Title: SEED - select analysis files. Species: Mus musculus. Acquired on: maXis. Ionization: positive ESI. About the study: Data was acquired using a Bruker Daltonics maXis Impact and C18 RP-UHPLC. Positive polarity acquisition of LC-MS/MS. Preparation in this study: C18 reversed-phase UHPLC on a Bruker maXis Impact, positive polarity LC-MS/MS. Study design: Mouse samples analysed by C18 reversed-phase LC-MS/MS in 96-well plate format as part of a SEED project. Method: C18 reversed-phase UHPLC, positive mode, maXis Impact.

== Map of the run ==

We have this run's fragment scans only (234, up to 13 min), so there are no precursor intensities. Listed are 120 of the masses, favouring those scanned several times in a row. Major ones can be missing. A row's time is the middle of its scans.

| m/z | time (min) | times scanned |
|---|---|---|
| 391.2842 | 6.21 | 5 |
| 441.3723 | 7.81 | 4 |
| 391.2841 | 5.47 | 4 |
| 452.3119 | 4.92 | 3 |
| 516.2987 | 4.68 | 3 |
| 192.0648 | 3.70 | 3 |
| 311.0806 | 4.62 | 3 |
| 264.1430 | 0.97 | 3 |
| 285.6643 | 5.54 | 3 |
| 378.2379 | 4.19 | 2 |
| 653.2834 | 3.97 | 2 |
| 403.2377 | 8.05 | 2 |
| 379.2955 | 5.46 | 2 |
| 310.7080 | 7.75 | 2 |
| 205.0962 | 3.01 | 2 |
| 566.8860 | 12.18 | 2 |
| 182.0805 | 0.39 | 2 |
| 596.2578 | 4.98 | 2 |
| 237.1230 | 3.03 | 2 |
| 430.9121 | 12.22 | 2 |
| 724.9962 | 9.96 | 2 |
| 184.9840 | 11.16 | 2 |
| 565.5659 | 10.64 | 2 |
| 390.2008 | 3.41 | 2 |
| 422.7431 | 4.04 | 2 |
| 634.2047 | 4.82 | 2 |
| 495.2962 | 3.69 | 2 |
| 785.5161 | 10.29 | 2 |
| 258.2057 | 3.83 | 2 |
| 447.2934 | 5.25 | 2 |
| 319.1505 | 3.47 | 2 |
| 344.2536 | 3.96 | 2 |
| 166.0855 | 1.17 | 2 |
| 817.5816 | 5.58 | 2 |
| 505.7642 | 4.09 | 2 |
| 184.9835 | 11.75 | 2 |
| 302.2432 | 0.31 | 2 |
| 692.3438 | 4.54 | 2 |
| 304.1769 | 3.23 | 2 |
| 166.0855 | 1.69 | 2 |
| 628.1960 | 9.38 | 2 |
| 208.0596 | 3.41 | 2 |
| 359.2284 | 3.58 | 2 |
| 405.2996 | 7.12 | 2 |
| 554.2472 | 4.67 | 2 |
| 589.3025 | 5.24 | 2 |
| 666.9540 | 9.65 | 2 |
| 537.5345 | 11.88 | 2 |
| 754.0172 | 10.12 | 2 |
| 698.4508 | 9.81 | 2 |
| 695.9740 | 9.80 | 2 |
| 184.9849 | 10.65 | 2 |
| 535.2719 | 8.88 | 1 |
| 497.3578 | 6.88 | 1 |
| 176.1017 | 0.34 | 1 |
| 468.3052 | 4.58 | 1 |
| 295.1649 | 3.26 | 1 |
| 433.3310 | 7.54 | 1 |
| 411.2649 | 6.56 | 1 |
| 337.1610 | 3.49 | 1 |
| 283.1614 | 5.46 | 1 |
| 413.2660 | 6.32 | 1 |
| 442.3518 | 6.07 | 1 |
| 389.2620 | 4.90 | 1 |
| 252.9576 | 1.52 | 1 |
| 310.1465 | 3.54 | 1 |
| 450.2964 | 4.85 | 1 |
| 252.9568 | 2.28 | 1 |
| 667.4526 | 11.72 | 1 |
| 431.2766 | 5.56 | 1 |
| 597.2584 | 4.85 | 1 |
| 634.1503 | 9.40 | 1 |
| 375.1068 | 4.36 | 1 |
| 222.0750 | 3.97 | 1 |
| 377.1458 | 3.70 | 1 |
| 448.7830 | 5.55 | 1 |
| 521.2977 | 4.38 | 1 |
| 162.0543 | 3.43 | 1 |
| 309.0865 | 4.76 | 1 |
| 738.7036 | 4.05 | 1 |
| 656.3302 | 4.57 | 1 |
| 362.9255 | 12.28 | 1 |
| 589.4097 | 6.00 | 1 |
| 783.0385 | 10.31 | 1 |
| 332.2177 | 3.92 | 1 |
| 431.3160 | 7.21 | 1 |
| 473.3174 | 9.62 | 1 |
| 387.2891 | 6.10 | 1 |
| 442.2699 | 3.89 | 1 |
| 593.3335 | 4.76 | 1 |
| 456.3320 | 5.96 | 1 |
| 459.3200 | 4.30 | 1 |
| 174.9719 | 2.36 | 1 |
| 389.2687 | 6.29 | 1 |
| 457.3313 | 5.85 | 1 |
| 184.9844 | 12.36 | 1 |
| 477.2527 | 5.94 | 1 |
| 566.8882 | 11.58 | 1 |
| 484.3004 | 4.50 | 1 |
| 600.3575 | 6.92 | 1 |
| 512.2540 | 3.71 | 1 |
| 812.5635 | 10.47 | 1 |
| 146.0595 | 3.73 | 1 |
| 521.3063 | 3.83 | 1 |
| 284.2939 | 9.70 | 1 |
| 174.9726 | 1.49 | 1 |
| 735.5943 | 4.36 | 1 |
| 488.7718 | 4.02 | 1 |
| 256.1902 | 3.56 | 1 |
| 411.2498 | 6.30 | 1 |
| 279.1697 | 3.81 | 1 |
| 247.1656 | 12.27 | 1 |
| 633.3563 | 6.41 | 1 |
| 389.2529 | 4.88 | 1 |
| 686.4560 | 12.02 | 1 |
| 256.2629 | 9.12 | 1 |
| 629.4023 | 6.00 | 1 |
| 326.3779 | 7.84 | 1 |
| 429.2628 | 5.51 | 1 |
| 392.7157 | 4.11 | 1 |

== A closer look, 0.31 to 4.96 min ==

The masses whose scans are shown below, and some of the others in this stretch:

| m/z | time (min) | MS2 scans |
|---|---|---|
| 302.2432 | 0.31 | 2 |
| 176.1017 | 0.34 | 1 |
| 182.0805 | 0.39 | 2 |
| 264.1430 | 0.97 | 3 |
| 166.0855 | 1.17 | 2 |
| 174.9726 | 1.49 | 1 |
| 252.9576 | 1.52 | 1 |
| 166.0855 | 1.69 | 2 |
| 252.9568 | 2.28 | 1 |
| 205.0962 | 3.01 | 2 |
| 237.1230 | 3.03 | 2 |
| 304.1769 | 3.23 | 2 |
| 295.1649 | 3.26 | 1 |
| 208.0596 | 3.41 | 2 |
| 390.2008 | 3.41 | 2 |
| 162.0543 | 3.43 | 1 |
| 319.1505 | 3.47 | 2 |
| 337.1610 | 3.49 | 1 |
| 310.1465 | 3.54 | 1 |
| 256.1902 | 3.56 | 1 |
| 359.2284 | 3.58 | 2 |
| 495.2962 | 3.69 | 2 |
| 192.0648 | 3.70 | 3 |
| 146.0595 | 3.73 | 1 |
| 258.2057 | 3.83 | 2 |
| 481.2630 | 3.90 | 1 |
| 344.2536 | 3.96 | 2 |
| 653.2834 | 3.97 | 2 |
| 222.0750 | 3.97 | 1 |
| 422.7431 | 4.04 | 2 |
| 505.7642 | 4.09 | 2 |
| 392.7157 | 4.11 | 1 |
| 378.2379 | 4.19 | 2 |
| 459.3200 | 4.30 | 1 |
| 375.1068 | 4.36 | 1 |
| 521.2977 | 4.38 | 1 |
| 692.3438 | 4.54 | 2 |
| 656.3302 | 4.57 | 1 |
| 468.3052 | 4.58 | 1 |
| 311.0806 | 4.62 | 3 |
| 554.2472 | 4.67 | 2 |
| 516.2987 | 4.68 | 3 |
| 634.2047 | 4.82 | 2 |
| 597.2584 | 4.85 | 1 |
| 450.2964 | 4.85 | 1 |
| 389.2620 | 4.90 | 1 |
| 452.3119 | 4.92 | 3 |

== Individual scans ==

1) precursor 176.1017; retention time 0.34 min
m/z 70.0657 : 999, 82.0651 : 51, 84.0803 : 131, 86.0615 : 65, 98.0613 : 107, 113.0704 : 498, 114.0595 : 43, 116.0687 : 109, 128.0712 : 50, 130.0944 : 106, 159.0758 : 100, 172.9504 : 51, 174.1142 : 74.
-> C6H13N3O3, seen as [M+H]+; assigned to Citrulline, NC(=O)NCCCC(N)C(=O)O. Likely class: Carboxylic acids and derivatives.
Peak formulas, by exact mass:
  159.0758 C6H11N2O3+
  113.0704 C5H9N2O+
  84.0803 C5H10N+
  82.0651 C5H8N+
  70.0657 C4H8N+
Chance of each structure for C6H13N3O3 [M+H]+:
  92% Citrulline, NC(=O)NCCCC(N)C(=O)O
  8% not listed

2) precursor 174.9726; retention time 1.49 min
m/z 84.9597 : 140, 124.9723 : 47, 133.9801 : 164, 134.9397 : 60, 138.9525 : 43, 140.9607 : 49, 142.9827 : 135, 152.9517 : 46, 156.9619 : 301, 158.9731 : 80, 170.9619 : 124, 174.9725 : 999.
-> Reads as inorganic or metal-containing ion.

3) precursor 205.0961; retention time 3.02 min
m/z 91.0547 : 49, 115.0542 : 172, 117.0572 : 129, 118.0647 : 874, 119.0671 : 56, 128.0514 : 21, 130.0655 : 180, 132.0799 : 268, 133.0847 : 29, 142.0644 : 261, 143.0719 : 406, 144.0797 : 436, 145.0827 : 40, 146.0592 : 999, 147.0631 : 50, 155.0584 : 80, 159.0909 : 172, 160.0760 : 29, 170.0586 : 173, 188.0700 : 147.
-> Level 2: Tryptophan | C11H12N2O2 | [M+H]+ | NC(Cc1c[nH]c2ccccc12)C(=O)O. Class: Indoles and derivatives.
Peak formulas, by exact mass:
  188.0700 C11H10NO2+
  170.0586 C11H8NO+
  159.0909 C10H11N2+ tryptophan immonium
  146.0592 C9H8NO+
  144.0797 C10H10N+
  143.0719 C10H9N+•
  142.0644 C10H8N+
  132.0799 C9H10N+ from *Cc1c[nH]c2ccccc12
  130.0655 C9H8N+ indolylmethyl (quinolinium)
  118.0647 C8H8N+ from *c1c[nH]c2ccccc12
  117.0572 C8H7N+•
  115.0542 C9H7+
  91.0547 C7H7+

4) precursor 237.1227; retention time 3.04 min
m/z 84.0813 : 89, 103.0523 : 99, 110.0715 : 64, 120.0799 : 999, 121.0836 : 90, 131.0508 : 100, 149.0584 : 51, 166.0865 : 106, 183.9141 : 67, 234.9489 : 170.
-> C12H17N2O3+; most likely C12H16N2O3 as [M+H]+. No structure assigned. Likely class: Carboxylic acids and derivatives.
Peak formulas, by exact mass:
  166.0865 C9H12NO2+
  149.0584 C9H9O2+
  120.0799 C8H10N+
  84.0813 C5H10N+
Chance of each structure for C12H16N2O3 [M+H]+:
  14% 2-(ethylcarbamoylamino)-3-phenylpropanoic acid, CCNC(=O)NC(Cc1ccccc1)C(=O)O
  11% Ala-phe, CC(N)C(=O)NC(Cc1ccccc1)C(=O)O
  5% beta-Ala-Phe, NCCC(=O)NC(Cc1ccccc1)C(=O)O
  70% not listed

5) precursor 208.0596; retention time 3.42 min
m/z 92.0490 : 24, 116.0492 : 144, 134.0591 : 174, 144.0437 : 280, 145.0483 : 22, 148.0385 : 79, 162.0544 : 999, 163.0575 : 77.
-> C10H10NO4+; most likely C10H9NO4 as [M+H]+. No structure assigned. Likely class: Indoles and derivatives.
Peak formulas, by exact mass:
  162.0544 C9H8NO2+
  148.0385 C8H6NO2+
  144.0437 C9H6NO+
  134.0591 C8H8NO+
  116.0492 C8H6N+
Chance of each structure for C10H9NO4 [M+H]+:
  14% 2-(7-hydroxy-2-oxo-1,3-dihydroindol-3-yl)acetic acid, O=C(O)CC1C(=O)Nc2c(O)cccc21
  5% 2-(6-hydroxy-2-oxo-1,3-dihydroindol-3-yl)acetic acid, O=C(O)CC1C(=O)Nc2cc(O)ccc21
  3% 2-(5-hydroxy-2-oxo-1,3-dihydroindol-3-yl)acetic acid, O=C(O)CC1C(=O)Nc2ccc(O)cc21 (in silico)
  78% not listed

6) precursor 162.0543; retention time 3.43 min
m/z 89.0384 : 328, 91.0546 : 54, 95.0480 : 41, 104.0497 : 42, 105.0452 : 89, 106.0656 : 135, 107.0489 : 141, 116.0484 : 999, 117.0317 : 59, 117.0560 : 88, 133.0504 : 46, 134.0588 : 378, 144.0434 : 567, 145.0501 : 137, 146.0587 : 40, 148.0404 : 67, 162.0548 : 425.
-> Ion formula C9H8NO2+; adduct and structure open. Likely class: Quinolines and derivatives. Possibly formed in the source.
Peak formulas, by exact mass:
  162.0548 C9H8NO2+ (precursor)
  144.0434 C9H6NO+
  134.0588 C8H8NO+
  116.0484 C8H6N+
  107.0489 C7H7O+
  106.0656 C7H8N+
  104.0497 C7H6N+
  95.0480 C6H7O+
  91.0546 C7H7+
  89.0384 C7H5+

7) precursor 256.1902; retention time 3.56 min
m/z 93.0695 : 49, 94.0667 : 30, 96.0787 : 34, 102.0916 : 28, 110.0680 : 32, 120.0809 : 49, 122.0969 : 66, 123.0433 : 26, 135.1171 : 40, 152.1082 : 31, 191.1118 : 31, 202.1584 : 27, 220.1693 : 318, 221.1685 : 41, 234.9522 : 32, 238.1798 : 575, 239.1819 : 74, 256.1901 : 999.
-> C14H26NO3+; most likely C14H25NO3 as [M+H]+. No structure assigned.
Peak formulas, by exact mass:
  256.1901 C14H26NO3+ (precursor)
  238.1798 C14H24NO2+
  220.1693 C14H22NO+
  202.1584 C14H20N+
  135.1171 C10H15+
  123.0433 C7H7O2+
  122.0969 C8H12N+
  120.0809 C8H10N+
  102.0916 C5H12NO+
  93.0695 C7H9+

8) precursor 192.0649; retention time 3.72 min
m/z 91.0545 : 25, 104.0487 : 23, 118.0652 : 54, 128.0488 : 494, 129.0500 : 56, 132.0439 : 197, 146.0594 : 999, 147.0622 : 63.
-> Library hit: (2-oxo-2,3-dihydro-1H-indol-3-yl)acetic acid; C10H9NO3; [M+H]+; O=C(O)CC1C(O)=Nc2ccccc21. The spectrum does not separate it from 2-oxo-1,2,3,4-tetrahydroquinoline-4-carboxylic acid (O=C1CC(C(=O)O)c2ccccc2N1).
Peak formulas, by exact mass:
  146.0594 C9H8NO+
  132.0439 C8H6NO+
  128.0488 C9H6N+
  118.0652 C8H8N+
  104.0487 C7H6N+
  91.0545 C7H7+

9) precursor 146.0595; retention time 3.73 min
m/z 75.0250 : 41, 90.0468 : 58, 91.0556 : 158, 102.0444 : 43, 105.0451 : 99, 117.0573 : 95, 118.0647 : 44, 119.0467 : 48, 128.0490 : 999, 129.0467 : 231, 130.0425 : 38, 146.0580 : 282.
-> Ion formula C9H8NO+; adduct and structure open. Possibly formed in the source.
Peak formulas, by exact mass:
  146.0580 C9H8NO+ (precursor)
  128.0490 C9H6N+
  118.0647 C8H8N+

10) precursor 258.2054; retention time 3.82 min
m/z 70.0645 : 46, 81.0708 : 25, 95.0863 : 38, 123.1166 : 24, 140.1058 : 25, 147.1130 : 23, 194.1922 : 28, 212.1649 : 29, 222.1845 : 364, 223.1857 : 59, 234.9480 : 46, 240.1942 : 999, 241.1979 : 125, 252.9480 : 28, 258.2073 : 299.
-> C14H28NO3+; most likely C14H27NO3 as [M+H]+. No structure assigned.
Peak formulas, by exact mass:
  258.2073 C14H28NO3+ (precursor)
  240.1942 C14H26NO2+
  222.1845 C14H24NO+
  70.0645 C4H8N+
Chance of each structure for C14H27NO3 [M+H]+:
  21% CC1NC(CCCCCCCC(=O)O)CCC1O
  79% not listed

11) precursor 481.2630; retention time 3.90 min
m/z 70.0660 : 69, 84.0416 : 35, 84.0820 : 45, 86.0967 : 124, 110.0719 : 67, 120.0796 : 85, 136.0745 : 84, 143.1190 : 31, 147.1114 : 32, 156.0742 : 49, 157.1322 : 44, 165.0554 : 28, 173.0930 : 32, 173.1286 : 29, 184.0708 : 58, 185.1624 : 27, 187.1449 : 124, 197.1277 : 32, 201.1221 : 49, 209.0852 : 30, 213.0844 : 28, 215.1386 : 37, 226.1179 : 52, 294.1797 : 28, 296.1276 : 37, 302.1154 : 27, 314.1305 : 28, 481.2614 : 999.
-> By mass alone: 147.1114 C6H15N2O2+, 120.0796 C8H10N+, 86.0967 C5H12N+. Commonly read as 120.0796 (phenylalanine immonium), though other structures fit.

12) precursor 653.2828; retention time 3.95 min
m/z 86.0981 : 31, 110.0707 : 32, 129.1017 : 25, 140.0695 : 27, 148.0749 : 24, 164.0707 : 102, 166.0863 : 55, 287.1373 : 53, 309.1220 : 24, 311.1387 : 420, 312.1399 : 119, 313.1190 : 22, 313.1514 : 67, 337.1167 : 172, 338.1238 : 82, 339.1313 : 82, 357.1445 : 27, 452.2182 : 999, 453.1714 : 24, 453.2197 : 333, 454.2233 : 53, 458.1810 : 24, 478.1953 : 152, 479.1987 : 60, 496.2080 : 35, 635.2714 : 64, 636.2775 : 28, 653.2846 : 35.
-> Tentative formulas, best first: C36H42N2NaO8+, score 0.09. By mass alone: 166.0863 C9H12NO2+.

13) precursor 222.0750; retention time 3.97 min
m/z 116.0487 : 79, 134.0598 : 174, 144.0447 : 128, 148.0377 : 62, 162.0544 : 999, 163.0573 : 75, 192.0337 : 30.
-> C11H12NO4+; most likely C11H11NO4 as [M+H]+. No structure assigned. Likely class: Indoles and derivatives.
Peak formulas, by exact mass:
  162.0544 C9H8NO2+
  148.0377 C8H6NO2+
  144.0447 C9H6NO+
  134.0598 C8H8NO+
  116.0487 C8H6N+
Chance of each structure for C11H11NO4 [M+H]+:
  11% Methyl 5-hydroxyoxindole-3-acetate, COC(=O)CC1C(=O)Nc2ccc(O)cc21
  5% 3,5-dihydroxy-3-(2-oxopropyl)-1H-indol-2-one, CC(=O)CC1(O)C(=O)Nc2ccc(O)cc21
  84% not listed

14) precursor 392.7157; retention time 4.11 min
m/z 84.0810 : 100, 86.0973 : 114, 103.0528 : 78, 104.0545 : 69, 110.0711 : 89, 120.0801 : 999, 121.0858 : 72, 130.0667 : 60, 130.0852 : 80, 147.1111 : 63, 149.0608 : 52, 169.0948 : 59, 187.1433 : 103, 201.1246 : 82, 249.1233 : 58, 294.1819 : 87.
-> By mass alone: 120.0801 C8H10N+, 84.0810 C5H10N+. Commonly read as 120.0801 (phenylalanine immonium), though other structures fit.

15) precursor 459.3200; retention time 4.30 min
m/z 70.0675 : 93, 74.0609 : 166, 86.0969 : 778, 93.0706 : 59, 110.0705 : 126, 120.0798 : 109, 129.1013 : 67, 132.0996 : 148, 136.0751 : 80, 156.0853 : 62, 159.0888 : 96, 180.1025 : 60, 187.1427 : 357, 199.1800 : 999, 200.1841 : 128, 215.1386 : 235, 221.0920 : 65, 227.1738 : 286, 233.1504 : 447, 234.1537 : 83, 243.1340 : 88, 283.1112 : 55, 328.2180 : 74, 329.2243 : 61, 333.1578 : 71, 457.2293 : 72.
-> C22H43N4O6+; most likely C22H42N4O6 as [M+H]+. No structure assigned. Likely class: Polypeptides.
Peak formulas, by exact mass:
  243.1340 C11H19N2O4+
  233.1504 C13H19N3O+•
  227.1738 C12H23N2O2+
  221.0920 C11H13N2O3+
  215.1386 C10H19N2O3+
  199.1800 C11H23N2O+
  187.1427 C9H19N2O2+
  136.0751 C8H10NO+
  129.1013 C6H13N2O+
  120.0798 C8H10N+
  110.0705 C5H8N3+
  86.0969 C5H12N+

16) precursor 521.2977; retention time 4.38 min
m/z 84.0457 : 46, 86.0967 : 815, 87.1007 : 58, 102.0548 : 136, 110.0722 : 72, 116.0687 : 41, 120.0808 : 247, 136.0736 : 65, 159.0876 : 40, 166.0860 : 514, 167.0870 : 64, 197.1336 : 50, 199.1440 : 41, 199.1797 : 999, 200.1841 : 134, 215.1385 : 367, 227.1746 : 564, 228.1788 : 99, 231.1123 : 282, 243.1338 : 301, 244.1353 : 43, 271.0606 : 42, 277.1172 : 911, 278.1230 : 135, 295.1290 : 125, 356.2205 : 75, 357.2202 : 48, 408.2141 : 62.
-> C26H41N4O7+; most likely C26H40N4O7 as [M+H]+. No structure assigned.
Peak formulas, by exact mass:
  408.2141 C25H30NO4+
  356.2205 C22H30NO3+
  295.1290 C14H19N2O5+
  277.1172 C14H17N2O4+
  243.1338 C11H19N2O4+
  231.1123 C13H15N2O2+
  227.1746 C12H23N2O2+
  215.1385 C10H19N2O3+
  199.1797 C11H23N2O+
  199.1440 C10H19N2O2+
  166.0860 C9H12NO2+
  159.0876 C5H11N4O2+
  120.0808 C8H10N+
  102.0548 C4H8NO2+
  86.0967 C5H12N+
Chance of each structure for C26H40N4O7 [M+H]+:
  11% CCC(C)C(N)C(=O)NC(C(=O)NC(CCC(=O)O)C(=O)NC(Cc1ccccc1)C(=O)O)C(C)CC (in silico)
  4% CCC(C)C(N)C(=O)NC(CC(C)C)C(=O)NC(CCC(=O)O)C(=O)NC(Cc1ccccc1)C(=O)O (in silico)
  4% CCC(C)C(NC(=O)C(N)CC(C)C)C(=O)NC(CCC(=O)O)C(=O)NC(Cc1ccccc1)C(=O)O (in silico)
  81% not listed

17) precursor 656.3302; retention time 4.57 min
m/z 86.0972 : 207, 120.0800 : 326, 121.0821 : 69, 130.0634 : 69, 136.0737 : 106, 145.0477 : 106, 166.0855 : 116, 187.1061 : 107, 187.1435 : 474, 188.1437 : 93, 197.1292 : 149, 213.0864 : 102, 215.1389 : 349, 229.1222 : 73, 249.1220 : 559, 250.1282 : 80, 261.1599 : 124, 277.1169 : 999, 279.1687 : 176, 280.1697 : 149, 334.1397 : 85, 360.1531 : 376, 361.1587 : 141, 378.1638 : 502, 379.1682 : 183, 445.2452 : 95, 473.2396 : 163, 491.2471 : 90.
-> C33H46N5O9+; most likely C33H45N5O9 as [M+H]+. No structure assigned. Likely class: Carboxylic acids and derivatives.
Peak formulas, by exact mass:
  491.2471 C24H35N4O7+
  378.1638 C18H24N3O6+
  360.1531 C18H22N3O5+
  280.1697 C19H22NO+
  279.1687 C15H23N2O3+
  277.1169 C14H17N2O4+
  261.1599 C15H21N2O2+
  249.1220 C13H17N2O3+
  229.1222 C15H17O2+
  215.1389 C10H19N2O3+
  213.0864 C9H13N2O4+
  188.1437 C13H18N+
  187.1435 C9H19N2O2+
  187.1061 C8H15N2O3+
  166.0855 C9H12NO2+
  136.0737 C6H8N4+•
  120.0800 C8H10N+
Chance of each structure for C33H45N5O9 [M+H]+:
  12% CCC(C)C(NC(=O)C(NC(=O)C(CCC(=O)O)NC(=O)C(N)Cc1ccccc1)C(C)O)C(=O)NC(Cc1ccccc1)C(=O)O (in silico)
  7% CC(C)CC(NC(=O)C(NC(=O)C(CCC(=O)O)NC(=O)C(N)Cc1ccccc1)C(C)O)C(=O)NC(Cc1ccccc1)C(=O)O (in silico)
  81% not listed

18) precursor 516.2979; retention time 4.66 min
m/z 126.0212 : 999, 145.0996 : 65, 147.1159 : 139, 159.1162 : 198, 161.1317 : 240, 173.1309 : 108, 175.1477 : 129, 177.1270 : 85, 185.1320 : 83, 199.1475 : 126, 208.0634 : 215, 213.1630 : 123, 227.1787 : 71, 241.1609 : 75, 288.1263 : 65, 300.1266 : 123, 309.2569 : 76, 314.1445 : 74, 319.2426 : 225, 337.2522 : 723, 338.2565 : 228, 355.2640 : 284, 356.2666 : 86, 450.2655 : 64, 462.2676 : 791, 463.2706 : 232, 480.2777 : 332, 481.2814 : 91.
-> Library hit: taurohyocholic acid; C26H45NO7S; [M+H]+; CC(CCC(=O)NCCS(=O)(=O)O)C1CCC2C3C(O)C(O)C4CC(O)CCC4(C)C3CCC12C.
Peak formulas, by exact mass:
  480.2777 C26H42NO5S+
  462.2676 C26H40NO4S+
  450.2655 C25H40NO4S+
  355.2640 C21H39O2S+
  337.2522 C24H33O+
  309.2569 C23H33+
  300.1266 C14H22NO4S+
  288.1263 C13H22NO4S+
  241.1609 C14H25OS+
  227.1787 C17H23+
  213.1630 C16H21+
  208.0634 C7H14NO4S+ from *C(C)CCC(=O)NCCS(=O)(=O)O
  199.1475 C15H19+
  185.1320 C14H17+
  177.1270 C12H17O+
  175.1477 C13H19+
  173.1309 C13H17+
  161.1317 C12H17+
  159.1162 C12H15+
  147.1159 C11H15+
  145.0996 C11H13+
  126.0212 C2H8NO3S+

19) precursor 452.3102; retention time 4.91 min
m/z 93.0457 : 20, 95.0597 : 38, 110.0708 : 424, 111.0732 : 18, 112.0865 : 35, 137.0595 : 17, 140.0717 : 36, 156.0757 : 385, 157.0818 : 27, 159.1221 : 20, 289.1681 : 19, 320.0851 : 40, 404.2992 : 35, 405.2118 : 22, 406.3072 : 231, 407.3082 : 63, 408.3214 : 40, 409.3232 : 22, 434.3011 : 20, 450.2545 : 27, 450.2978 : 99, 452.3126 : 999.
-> C24H42N3O5+; most likely C24H41N3O5 as [M+H]+. No structure assigned.
Peak formulas, by exact mass:
  452.3126 C24H42N3O5+ (precursor)
  434.3011 C24H40N3O4+
  408.3214 C23H42N3O3+
  406.3072 C23H40N3O3+
  156.0757 C6H10N3O2+
  137.0595 C8H9O2+
  112.0865 C5H10N3+
  110.0708 C5H8N3+
  95.0597 C5H7N2+
Chance of each structure for C24H41N3O5 [M+H]+:
  12% O=C(O)CCCCCCCCCCCCCCCCC(=O)NC(Cc1cnc[nH]1)C(=O)O (in silico)
  4% O=C(CCCCCCCC1OC1CCCCCCCCO)NC(Cc1cnc[nH]1)C(=O)O (in silico)
  84% not listed

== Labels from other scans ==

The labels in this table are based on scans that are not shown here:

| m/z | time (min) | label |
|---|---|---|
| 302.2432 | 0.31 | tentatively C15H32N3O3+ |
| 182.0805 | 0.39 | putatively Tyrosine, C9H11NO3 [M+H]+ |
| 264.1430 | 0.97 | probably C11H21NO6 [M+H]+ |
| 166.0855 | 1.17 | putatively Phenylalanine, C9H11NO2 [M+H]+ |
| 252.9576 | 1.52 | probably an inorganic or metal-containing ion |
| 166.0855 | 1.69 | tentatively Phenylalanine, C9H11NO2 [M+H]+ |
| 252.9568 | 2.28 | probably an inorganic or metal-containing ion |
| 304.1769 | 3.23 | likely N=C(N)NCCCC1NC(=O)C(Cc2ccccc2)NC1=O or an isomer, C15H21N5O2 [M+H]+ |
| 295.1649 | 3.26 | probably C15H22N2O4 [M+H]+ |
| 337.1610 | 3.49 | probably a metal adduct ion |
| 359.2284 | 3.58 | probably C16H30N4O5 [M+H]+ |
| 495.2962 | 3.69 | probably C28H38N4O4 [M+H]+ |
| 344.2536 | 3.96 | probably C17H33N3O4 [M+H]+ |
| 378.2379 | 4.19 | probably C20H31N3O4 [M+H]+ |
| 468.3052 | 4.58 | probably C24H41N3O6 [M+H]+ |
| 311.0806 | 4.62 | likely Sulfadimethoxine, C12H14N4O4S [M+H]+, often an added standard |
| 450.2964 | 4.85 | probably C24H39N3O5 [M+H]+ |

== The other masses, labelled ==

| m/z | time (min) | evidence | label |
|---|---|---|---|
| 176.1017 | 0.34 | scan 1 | Citrulline, C6H13N3O3 [M+H]+ |
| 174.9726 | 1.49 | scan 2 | probably an inorganic or metal-containing ion |
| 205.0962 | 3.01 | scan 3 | putatively Tryptophan, C11H12N2O2 [M+H]+ |
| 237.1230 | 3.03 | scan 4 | probably C12H16N2O3 [M+H]+ |
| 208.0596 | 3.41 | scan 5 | probably C10H9NO4 [M+H]+ |
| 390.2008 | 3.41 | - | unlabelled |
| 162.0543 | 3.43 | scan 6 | C9H8NO2+ |
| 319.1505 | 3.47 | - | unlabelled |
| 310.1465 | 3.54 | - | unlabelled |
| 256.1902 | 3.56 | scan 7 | probably C14H25NO3 [M+H]+ |
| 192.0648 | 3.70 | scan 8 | putatively (2-oxo-2,3-dihydro-1H-indol-3-yl)acetic acid or an isomer, C10H9NO3 [M+H]+ |
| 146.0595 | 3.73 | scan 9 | probably C9H8NO+ |
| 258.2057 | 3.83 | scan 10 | probably C14H27NO3 [M+H]+ |
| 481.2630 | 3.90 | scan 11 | unlabelled |
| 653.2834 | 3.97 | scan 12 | unlabelled |
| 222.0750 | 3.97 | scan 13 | probably C11H11NO4 [M+H]+ |
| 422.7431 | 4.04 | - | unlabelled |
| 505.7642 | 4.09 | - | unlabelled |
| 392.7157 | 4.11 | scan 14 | unlabelled |
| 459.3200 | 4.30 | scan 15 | probably C22H42N4O6 [M+H]+ |
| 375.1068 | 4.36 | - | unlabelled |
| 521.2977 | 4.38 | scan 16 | probably C26H40N4O7 [M+H]+ |
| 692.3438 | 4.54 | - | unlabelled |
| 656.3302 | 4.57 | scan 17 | probably C33H45N5O9 [M+H]+ |
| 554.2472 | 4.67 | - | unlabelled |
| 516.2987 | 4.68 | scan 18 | putatively taurohyocholic acid, C26H45NO7S [M+H]+ |
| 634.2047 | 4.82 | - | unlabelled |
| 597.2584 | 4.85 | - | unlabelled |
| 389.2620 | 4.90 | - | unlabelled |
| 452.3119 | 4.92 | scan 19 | probably C24H41N3O5 [M+H]+ |